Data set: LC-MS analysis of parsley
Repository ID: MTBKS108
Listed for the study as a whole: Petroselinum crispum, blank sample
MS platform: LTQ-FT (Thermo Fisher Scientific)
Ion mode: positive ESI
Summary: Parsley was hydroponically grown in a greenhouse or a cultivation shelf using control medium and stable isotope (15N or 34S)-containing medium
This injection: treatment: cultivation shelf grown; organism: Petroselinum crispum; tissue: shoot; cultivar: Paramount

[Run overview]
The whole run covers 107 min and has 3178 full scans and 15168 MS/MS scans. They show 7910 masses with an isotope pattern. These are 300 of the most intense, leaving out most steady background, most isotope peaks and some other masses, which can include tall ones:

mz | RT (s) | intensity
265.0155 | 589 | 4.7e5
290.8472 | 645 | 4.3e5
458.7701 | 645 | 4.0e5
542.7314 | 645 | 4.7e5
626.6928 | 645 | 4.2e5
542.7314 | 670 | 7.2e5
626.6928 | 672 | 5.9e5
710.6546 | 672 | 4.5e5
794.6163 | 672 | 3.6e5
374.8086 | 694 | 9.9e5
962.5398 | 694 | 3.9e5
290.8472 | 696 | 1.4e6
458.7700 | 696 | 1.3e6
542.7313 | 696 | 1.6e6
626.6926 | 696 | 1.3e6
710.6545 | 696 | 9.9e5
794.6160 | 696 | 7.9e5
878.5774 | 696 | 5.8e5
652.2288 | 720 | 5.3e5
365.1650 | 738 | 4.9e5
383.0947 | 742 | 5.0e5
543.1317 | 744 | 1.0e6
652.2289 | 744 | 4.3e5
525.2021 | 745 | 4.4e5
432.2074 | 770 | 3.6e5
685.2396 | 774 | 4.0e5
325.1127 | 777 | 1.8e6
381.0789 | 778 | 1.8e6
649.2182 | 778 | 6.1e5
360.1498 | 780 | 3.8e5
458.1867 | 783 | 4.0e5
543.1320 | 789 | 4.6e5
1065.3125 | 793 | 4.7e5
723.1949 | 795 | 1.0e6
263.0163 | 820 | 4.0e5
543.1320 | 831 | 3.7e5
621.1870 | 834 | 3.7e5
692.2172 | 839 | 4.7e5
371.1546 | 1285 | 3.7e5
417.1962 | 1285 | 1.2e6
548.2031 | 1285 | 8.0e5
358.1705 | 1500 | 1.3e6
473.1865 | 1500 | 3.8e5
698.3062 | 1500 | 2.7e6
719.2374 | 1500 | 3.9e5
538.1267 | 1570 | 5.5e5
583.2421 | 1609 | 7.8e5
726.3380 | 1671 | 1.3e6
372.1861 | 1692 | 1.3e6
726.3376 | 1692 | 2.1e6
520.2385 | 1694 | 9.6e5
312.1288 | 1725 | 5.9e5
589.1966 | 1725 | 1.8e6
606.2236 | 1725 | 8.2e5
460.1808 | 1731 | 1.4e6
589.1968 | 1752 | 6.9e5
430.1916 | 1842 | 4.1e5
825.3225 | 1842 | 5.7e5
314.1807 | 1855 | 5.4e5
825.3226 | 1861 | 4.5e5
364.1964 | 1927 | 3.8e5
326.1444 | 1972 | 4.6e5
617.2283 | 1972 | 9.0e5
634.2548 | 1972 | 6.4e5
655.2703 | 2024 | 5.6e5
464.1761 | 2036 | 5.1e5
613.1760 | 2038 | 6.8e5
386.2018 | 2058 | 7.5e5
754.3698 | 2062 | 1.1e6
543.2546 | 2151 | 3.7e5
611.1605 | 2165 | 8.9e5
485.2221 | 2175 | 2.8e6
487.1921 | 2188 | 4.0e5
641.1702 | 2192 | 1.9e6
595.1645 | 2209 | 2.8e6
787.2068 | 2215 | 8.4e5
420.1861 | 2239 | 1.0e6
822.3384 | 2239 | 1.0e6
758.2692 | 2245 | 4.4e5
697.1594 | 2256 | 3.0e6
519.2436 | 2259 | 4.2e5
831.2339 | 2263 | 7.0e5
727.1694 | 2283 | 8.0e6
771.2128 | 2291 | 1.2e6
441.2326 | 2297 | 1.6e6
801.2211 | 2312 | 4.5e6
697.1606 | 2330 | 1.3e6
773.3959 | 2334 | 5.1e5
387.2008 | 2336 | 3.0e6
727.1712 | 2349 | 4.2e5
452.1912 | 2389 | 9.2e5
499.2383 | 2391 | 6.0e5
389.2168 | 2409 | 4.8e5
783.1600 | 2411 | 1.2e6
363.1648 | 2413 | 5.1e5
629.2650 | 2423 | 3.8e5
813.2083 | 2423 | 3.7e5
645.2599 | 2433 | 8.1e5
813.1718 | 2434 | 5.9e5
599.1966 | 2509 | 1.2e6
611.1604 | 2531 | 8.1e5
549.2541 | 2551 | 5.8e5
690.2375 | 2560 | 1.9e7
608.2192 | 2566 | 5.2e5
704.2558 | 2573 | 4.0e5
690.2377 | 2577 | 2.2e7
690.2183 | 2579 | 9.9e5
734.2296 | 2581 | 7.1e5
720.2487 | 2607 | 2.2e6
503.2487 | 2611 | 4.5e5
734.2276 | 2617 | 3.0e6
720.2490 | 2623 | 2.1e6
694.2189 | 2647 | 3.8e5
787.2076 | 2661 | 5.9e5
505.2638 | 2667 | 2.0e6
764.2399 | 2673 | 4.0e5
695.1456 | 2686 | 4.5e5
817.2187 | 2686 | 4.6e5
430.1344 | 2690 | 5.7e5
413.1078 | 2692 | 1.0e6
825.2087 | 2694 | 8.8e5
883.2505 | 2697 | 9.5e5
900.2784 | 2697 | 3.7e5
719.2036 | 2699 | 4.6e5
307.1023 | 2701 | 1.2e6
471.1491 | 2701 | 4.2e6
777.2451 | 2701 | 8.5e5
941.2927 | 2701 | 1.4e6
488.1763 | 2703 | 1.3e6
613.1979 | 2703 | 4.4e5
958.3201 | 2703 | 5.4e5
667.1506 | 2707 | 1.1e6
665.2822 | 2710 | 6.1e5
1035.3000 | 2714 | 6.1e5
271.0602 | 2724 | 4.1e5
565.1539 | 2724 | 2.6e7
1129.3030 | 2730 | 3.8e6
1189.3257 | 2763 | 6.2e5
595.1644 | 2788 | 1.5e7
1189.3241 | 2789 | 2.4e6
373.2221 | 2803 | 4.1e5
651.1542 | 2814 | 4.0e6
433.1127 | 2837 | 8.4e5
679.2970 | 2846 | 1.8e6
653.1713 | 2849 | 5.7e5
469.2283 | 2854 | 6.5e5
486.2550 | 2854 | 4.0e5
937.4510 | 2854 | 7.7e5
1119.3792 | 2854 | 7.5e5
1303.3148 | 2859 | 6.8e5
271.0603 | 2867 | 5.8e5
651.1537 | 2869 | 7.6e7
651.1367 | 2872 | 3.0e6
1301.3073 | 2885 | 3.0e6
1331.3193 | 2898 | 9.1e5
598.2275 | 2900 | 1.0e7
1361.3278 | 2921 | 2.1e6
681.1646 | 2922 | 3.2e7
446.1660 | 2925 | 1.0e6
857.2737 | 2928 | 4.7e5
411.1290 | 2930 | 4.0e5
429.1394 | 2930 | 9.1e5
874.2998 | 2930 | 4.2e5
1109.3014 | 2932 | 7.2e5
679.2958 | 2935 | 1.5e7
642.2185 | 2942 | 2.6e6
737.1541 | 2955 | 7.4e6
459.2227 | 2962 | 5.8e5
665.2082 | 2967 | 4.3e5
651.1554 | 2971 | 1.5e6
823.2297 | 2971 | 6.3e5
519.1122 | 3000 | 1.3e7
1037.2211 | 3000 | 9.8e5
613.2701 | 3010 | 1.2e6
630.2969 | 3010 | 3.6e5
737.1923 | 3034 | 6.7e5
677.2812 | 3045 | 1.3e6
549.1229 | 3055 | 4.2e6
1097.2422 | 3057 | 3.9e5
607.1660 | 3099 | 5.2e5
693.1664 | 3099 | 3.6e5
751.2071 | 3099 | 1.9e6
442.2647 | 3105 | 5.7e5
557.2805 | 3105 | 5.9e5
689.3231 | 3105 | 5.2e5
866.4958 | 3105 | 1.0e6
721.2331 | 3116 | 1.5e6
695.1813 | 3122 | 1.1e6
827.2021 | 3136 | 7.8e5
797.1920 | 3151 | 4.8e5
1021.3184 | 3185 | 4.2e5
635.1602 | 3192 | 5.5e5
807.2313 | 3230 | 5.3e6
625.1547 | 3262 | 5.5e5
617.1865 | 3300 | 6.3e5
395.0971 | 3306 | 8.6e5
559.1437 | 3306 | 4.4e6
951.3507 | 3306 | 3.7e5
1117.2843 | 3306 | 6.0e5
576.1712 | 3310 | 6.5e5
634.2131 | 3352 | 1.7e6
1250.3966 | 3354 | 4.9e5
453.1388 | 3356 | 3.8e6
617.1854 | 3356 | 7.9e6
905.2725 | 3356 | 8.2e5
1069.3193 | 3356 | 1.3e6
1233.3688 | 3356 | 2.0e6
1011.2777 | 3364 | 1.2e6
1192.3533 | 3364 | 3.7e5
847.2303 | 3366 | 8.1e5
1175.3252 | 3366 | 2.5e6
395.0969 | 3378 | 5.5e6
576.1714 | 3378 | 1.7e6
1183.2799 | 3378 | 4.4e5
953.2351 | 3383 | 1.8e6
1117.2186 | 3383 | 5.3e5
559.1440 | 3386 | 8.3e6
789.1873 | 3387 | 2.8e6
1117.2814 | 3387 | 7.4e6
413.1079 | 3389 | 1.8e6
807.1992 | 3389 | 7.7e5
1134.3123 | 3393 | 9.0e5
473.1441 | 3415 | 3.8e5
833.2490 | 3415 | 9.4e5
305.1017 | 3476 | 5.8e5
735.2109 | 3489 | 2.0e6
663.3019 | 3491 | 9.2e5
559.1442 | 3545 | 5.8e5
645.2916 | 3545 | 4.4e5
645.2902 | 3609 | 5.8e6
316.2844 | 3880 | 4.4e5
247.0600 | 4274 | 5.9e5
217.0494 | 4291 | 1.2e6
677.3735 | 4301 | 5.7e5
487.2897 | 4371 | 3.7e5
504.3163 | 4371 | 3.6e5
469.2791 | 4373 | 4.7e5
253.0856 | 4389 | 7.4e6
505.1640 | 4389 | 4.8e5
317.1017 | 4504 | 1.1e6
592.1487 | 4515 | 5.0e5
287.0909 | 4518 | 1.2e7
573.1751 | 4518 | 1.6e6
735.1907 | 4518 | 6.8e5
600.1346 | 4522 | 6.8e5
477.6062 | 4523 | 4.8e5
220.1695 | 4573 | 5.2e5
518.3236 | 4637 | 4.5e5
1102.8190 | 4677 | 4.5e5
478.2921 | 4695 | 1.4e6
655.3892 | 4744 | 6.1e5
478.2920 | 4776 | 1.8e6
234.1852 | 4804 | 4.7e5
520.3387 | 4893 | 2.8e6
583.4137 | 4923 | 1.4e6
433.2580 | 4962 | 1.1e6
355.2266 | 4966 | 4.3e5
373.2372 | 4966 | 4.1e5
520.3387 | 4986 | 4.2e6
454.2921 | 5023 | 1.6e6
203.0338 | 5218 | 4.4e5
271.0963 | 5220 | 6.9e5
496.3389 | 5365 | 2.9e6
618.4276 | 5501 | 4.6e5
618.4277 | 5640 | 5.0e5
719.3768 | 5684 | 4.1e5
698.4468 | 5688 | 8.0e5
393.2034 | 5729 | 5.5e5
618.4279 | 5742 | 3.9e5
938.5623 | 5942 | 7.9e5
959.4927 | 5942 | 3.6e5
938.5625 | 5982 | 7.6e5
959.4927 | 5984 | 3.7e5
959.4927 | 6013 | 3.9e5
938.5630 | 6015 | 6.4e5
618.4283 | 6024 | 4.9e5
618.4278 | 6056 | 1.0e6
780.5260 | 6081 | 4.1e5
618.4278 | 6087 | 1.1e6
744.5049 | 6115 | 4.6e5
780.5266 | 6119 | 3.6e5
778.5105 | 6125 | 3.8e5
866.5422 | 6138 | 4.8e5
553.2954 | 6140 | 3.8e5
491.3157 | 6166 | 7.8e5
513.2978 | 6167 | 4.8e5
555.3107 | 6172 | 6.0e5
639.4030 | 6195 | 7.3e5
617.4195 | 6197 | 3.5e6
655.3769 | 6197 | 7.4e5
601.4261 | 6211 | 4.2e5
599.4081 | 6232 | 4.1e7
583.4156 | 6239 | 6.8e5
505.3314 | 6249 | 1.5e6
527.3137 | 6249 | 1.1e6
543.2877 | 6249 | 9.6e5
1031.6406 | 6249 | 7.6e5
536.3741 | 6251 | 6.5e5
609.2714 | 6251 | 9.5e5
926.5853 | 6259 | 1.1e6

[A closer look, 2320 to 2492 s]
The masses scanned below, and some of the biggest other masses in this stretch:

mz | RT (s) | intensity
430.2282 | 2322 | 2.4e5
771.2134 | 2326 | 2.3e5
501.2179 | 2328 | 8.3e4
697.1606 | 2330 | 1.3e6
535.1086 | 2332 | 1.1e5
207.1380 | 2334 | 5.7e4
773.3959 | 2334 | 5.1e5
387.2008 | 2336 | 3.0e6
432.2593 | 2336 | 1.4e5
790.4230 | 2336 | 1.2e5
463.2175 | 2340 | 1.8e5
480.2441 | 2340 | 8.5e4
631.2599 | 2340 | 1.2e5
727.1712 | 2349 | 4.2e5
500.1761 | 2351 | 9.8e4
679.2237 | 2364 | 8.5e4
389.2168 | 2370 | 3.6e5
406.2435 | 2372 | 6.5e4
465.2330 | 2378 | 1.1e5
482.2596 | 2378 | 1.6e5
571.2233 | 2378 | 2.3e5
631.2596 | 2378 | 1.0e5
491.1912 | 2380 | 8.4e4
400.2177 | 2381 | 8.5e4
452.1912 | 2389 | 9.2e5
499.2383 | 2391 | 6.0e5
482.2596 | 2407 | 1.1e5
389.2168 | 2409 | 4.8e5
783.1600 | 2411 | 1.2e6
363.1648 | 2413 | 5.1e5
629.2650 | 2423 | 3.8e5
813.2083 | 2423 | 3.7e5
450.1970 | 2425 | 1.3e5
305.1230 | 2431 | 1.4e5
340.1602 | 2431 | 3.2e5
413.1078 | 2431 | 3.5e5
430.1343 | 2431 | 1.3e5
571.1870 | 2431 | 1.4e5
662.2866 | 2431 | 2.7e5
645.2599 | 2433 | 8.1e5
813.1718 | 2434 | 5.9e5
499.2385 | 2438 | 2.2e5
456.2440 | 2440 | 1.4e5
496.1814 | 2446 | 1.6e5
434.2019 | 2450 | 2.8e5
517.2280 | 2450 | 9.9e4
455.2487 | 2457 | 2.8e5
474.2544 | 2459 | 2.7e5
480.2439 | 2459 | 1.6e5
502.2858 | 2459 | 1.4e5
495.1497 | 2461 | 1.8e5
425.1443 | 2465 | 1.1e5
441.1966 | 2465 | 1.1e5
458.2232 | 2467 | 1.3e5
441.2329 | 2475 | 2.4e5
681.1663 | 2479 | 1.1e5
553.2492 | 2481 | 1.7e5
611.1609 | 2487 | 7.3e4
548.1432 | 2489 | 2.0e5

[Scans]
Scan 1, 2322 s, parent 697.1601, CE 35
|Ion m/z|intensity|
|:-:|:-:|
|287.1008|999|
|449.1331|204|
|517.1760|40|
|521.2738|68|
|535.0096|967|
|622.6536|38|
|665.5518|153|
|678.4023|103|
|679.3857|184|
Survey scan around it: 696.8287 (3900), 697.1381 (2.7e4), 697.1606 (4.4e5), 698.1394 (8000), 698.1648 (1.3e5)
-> Tentative composition C30H33O19+. This scan alone may not settle the call. Much of the strong signal is not assigned to this ion.

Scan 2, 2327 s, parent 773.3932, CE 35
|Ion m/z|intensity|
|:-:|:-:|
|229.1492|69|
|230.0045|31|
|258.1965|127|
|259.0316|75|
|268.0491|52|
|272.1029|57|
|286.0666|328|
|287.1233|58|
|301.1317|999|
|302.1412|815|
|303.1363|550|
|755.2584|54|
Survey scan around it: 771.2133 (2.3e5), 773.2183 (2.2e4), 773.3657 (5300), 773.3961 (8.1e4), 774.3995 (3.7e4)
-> Tentative composition C38H61O16+. This scan alone may not settle the call. Much of the strong signal is not assigned to this ion.

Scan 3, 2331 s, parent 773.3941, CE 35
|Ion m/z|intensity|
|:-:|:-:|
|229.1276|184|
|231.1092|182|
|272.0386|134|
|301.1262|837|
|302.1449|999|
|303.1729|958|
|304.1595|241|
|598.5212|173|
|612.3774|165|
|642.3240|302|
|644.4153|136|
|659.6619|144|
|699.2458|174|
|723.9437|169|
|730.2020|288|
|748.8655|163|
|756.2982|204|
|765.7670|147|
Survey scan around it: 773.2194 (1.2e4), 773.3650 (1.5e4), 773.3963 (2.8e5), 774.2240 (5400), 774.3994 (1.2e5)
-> Tentative composition C38H61O16+. This scan alone may not settle the call. Much of the strong signal is not assigned to this ion.

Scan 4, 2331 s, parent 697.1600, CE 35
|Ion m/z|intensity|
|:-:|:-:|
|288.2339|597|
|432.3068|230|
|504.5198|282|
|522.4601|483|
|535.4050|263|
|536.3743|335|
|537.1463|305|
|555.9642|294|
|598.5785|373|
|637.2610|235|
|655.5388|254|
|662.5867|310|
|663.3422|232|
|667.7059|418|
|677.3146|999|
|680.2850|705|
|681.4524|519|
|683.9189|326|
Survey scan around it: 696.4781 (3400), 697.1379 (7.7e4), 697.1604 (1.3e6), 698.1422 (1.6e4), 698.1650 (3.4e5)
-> Tentative composition C30H33O19+. This scan alone may not settle the call. Much of the strong signal is not assigned to this ion.

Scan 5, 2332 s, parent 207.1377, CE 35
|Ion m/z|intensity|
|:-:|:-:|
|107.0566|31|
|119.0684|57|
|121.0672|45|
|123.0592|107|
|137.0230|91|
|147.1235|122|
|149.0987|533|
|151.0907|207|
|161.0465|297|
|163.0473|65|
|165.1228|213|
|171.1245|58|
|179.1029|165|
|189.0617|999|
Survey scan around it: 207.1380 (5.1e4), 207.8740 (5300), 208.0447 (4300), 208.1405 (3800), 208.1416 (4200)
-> Tentative composition C13H19O2+. This spectrum alone may not be enough to confirm it. Much of the strong signal is not assigned to this ion.

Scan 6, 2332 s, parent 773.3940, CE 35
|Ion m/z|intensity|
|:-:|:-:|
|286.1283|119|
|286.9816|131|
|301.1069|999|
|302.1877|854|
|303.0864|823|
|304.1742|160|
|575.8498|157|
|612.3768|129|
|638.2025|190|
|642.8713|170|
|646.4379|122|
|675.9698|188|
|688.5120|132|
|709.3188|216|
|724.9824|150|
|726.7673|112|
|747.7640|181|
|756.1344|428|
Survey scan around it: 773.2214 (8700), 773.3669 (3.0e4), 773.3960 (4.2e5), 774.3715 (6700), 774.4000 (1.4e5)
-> Tentative composition C38H61O16+. This scan alone may not settle the call.
Annotated peaks: 301.1069: C17H17O5+; 302.1877: C19H26O3+•; 303.0864: C16H15O6+

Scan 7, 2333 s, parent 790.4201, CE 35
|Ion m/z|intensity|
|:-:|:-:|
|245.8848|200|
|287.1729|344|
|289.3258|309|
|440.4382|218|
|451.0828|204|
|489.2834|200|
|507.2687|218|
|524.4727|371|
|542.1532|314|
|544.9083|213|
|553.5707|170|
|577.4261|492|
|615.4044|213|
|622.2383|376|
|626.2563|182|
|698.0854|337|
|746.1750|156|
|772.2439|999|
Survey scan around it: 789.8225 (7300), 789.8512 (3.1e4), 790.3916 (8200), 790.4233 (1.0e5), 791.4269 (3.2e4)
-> Tentative composition C38H64NO16+. This ion alone may not settle the call. Much of the strong signal is not assigned to this ion.

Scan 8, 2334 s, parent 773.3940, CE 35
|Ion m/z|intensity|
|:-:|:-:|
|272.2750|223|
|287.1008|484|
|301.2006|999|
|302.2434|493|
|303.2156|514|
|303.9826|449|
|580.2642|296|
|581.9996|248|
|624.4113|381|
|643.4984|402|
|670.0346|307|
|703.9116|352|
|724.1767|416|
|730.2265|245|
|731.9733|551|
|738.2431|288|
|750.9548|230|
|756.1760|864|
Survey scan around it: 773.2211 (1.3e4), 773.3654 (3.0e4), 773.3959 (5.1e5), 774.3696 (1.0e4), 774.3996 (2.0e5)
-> Tentative composition C38H61O16+. This scan alone may not settle the call. Much of the strong signal is not assigned to this ion.

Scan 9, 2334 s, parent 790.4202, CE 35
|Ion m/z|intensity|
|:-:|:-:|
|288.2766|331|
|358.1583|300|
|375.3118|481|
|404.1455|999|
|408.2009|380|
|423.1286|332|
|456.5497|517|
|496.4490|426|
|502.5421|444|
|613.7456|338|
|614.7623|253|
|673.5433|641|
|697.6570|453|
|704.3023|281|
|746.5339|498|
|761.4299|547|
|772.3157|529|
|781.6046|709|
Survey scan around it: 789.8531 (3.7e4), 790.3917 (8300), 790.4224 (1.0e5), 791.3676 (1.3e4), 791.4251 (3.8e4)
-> Tentative composition C38H64NO16+. This ion alone may not settle the call. Much of the strong signal is not assigned to this ion.

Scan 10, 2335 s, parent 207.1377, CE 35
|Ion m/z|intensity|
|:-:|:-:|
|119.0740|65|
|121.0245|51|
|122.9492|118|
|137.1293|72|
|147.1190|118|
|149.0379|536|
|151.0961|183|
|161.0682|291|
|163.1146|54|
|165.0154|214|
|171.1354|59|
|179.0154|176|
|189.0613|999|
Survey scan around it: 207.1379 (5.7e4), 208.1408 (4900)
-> Tentative composition C13H19O2+. This spectrum alone may not be enough to confirm it. Much of the strong signal is not assigned to this ion.

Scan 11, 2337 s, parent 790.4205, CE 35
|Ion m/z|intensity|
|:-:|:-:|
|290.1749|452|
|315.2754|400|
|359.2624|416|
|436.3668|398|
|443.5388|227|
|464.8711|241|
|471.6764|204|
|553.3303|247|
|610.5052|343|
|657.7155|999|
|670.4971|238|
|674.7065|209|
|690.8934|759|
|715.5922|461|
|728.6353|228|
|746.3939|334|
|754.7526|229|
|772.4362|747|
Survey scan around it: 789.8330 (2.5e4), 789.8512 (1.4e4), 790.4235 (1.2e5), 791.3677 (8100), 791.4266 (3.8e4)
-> Tentative composition C38H64NO16+. This ion alone may not settle the call. Much of the strong signal is not assigned to this ion.

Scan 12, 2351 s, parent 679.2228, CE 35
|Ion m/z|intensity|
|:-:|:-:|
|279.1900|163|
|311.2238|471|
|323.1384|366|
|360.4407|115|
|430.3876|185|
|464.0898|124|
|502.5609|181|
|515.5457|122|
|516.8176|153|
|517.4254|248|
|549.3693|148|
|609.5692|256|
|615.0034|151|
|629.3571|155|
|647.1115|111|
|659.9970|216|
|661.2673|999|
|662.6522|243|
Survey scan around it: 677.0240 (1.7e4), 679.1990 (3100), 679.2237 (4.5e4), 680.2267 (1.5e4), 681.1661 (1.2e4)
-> Tentative composition C30H40NaO16+. This scan alone may not settle the call. Much of the strong signal is not assigned to this ion.

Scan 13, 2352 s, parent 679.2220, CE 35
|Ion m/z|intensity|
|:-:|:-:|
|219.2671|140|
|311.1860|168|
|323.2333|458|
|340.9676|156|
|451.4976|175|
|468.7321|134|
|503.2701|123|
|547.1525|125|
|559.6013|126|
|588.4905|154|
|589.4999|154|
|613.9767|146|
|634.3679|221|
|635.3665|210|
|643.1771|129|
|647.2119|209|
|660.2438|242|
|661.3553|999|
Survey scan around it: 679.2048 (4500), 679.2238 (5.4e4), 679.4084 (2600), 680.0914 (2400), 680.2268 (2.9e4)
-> Tentative composition C30H40NaO16+. This scan alone may not settle the call. Much of the strong signal is not assigned to this ion.

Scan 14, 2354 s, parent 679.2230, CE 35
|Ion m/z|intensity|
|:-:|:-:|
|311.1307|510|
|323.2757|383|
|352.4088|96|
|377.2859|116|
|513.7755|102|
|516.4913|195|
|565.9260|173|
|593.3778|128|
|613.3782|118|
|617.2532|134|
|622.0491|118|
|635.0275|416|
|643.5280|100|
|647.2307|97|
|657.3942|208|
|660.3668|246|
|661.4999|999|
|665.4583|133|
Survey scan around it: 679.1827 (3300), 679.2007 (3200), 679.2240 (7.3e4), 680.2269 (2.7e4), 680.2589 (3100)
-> Tentative composition C30H40NaO16+. This scan alone may not settle the call. Much of the strong signal is not assigned to this ion.

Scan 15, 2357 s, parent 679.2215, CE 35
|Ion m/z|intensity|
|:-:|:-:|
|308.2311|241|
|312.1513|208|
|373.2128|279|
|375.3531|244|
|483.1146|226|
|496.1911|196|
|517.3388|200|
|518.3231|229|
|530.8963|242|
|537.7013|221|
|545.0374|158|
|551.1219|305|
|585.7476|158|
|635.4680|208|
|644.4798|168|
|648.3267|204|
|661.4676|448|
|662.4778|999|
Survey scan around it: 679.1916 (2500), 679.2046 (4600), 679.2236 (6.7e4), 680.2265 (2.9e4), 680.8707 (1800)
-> Tentative composition C30H40NaO16+. This scan alone may not settle the call. Much of the strong signal is not assigned to this ion.

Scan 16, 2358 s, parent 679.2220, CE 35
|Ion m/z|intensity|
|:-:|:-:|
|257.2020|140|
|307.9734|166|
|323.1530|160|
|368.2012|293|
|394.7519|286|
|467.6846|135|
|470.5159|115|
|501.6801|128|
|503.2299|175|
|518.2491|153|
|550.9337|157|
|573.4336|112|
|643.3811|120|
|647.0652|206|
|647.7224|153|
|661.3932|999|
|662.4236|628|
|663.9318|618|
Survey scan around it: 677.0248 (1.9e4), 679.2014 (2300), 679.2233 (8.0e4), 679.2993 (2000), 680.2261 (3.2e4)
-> Tentative composition C30H40NaO16+. This scan alone may not settle the call. Much of the strong signal is not assigned to this ion.

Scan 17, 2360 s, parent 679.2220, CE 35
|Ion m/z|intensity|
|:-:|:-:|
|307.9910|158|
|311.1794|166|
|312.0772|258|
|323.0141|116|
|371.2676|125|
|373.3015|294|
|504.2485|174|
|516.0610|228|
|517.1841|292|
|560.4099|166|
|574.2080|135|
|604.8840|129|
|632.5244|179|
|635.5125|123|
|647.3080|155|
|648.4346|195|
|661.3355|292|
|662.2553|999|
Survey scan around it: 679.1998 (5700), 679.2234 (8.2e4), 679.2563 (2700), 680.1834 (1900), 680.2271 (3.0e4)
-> Tentative composition C30H40NaO16+. This scan alone may not settle the call. Much of the strong signal is not assigned to this ion.

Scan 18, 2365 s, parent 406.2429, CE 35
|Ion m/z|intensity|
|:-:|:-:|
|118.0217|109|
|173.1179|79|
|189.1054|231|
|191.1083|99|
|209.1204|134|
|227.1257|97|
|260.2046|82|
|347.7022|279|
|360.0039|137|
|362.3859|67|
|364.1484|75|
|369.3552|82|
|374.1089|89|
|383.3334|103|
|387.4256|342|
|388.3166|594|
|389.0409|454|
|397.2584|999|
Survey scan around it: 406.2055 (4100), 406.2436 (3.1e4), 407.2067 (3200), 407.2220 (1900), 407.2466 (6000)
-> Tentative composition C19H36NO8+. This spectrum alone may not be enough to confirm it. Much of the strong signal is not assigned to this ion.

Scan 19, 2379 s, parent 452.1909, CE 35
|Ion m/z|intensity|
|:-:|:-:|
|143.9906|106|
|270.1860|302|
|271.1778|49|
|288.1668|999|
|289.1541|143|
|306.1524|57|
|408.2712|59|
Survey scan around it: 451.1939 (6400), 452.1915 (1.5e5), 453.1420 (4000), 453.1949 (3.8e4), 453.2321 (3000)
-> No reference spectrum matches. No confident formula.

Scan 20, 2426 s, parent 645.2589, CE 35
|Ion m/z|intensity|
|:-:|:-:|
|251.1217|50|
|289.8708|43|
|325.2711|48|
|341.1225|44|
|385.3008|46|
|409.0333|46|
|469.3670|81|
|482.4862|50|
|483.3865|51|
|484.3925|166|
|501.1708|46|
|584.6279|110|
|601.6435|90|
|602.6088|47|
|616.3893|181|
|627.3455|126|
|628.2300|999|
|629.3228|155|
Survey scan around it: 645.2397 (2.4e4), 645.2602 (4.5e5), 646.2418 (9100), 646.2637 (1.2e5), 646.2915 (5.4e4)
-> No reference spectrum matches. Tentative formulas, best first: C31H41N4O9S+ 0.34.

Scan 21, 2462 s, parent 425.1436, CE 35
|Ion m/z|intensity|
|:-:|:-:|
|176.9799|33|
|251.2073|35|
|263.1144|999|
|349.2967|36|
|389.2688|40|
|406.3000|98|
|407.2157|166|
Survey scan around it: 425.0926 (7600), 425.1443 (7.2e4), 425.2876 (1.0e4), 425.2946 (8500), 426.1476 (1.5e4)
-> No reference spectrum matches. Tentative formulas, best first: C14H26N4O9P+ 0.11.

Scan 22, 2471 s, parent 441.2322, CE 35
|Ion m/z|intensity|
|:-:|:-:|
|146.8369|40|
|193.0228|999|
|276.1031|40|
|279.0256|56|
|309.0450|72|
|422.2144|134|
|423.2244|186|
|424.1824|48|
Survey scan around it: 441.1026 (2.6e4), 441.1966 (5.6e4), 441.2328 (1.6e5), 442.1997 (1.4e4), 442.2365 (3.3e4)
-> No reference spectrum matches. Tentative formulas, best first: C18H34N4NaO7+ 0.13.

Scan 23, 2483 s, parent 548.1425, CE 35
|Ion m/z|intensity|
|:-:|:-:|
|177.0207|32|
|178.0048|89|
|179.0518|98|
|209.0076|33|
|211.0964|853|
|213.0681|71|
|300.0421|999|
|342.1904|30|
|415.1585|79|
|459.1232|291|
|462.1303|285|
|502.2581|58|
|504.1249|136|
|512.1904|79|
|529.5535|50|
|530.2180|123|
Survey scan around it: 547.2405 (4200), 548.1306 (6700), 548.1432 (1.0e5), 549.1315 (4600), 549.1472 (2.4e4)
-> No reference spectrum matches. No confident formula.

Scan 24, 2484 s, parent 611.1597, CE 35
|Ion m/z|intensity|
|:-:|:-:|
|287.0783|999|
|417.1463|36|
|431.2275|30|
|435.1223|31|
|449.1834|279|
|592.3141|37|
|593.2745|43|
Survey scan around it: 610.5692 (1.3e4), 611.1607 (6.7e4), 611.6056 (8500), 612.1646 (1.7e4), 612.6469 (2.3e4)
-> Tentative composition C27H31O16+. This scan alone may not settle the call.

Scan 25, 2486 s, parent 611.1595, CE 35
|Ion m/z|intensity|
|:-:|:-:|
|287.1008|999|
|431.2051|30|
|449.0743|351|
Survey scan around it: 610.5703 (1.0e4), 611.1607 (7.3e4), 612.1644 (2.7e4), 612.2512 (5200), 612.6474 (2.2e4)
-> Tentative composition C27H31O16+. This scan alone may not settle the call. Much of the strong signal is not assigned to this ion.

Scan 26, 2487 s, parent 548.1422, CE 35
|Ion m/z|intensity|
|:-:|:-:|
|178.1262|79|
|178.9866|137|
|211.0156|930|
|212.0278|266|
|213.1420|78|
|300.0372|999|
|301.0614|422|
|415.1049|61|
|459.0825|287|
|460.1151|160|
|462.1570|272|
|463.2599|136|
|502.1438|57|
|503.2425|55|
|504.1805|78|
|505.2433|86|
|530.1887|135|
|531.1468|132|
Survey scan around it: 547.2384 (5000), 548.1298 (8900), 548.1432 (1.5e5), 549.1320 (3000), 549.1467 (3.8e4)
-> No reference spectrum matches. No confident formula.

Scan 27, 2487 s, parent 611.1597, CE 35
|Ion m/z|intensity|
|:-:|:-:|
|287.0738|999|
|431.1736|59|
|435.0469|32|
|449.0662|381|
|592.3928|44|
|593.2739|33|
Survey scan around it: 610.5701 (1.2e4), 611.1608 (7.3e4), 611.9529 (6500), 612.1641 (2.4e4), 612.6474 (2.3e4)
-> Tentative composition C27H31O16+. This scan alone may not settle the call.

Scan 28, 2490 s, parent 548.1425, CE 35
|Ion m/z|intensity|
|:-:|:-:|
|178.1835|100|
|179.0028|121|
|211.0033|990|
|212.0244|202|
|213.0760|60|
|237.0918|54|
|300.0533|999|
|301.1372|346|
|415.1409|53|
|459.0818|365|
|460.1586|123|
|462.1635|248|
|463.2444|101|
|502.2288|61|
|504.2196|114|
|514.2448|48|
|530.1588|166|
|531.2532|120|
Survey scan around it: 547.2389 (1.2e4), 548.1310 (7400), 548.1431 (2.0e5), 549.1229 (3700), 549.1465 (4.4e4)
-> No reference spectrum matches. No confident formula.

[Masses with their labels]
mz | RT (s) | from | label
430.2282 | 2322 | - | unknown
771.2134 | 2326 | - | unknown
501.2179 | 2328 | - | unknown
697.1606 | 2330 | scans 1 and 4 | tentatively C30H33O19+ (the spectrum may be mixed)
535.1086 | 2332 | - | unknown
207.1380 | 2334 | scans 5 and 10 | tentatively C13H19O2+ (the spectrum may be mixed)
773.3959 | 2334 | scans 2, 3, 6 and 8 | tentatively C38H61O16+ (the spectrum may be mixed)
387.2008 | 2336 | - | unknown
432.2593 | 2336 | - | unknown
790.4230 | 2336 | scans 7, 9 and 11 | tentatively C38H64NO16+ (the spectrum may be mixed)
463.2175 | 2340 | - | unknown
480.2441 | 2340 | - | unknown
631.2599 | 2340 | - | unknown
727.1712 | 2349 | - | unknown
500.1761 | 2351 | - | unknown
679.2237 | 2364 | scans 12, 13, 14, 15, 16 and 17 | tentatively C30H40NaO16+ (the spectrum may be mixed)
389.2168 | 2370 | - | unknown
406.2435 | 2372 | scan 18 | tentatively C19H36NO8+ (the spectrum may be mixed)
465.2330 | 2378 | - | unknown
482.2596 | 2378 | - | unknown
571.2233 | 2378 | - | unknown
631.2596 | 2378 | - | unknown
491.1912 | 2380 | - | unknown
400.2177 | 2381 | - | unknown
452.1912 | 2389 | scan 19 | unknown
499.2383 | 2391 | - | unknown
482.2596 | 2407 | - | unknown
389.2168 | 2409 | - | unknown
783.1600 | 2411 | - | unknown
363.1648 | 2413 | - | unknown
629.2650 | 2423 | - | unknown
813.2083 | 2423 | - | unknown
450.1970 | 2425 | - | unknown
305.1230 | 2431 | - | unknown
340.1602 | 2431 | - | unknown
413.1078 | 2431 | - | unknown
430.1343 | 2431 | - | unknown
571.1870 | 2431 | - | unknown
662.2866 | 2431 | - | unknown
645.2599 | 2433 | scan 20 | unknown
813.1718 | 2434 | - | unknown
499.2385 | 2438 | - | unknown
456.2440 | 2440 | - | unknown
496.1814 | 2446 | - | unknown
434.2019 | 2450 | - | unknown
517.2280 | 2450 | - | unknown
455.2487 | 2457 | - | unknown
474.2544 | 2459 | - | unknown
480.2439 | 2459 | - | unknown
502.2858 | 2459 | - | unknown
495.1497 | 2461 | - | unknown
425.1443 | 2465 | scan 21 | unknown
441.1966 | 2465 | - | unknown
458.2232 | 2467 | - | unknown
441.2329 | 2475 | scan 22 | unknown
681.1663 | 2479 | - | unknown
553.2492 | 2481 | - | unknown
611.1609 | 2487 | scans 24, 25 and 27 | tentatively C27H31O16+
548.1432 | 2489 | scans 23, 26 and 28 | unknown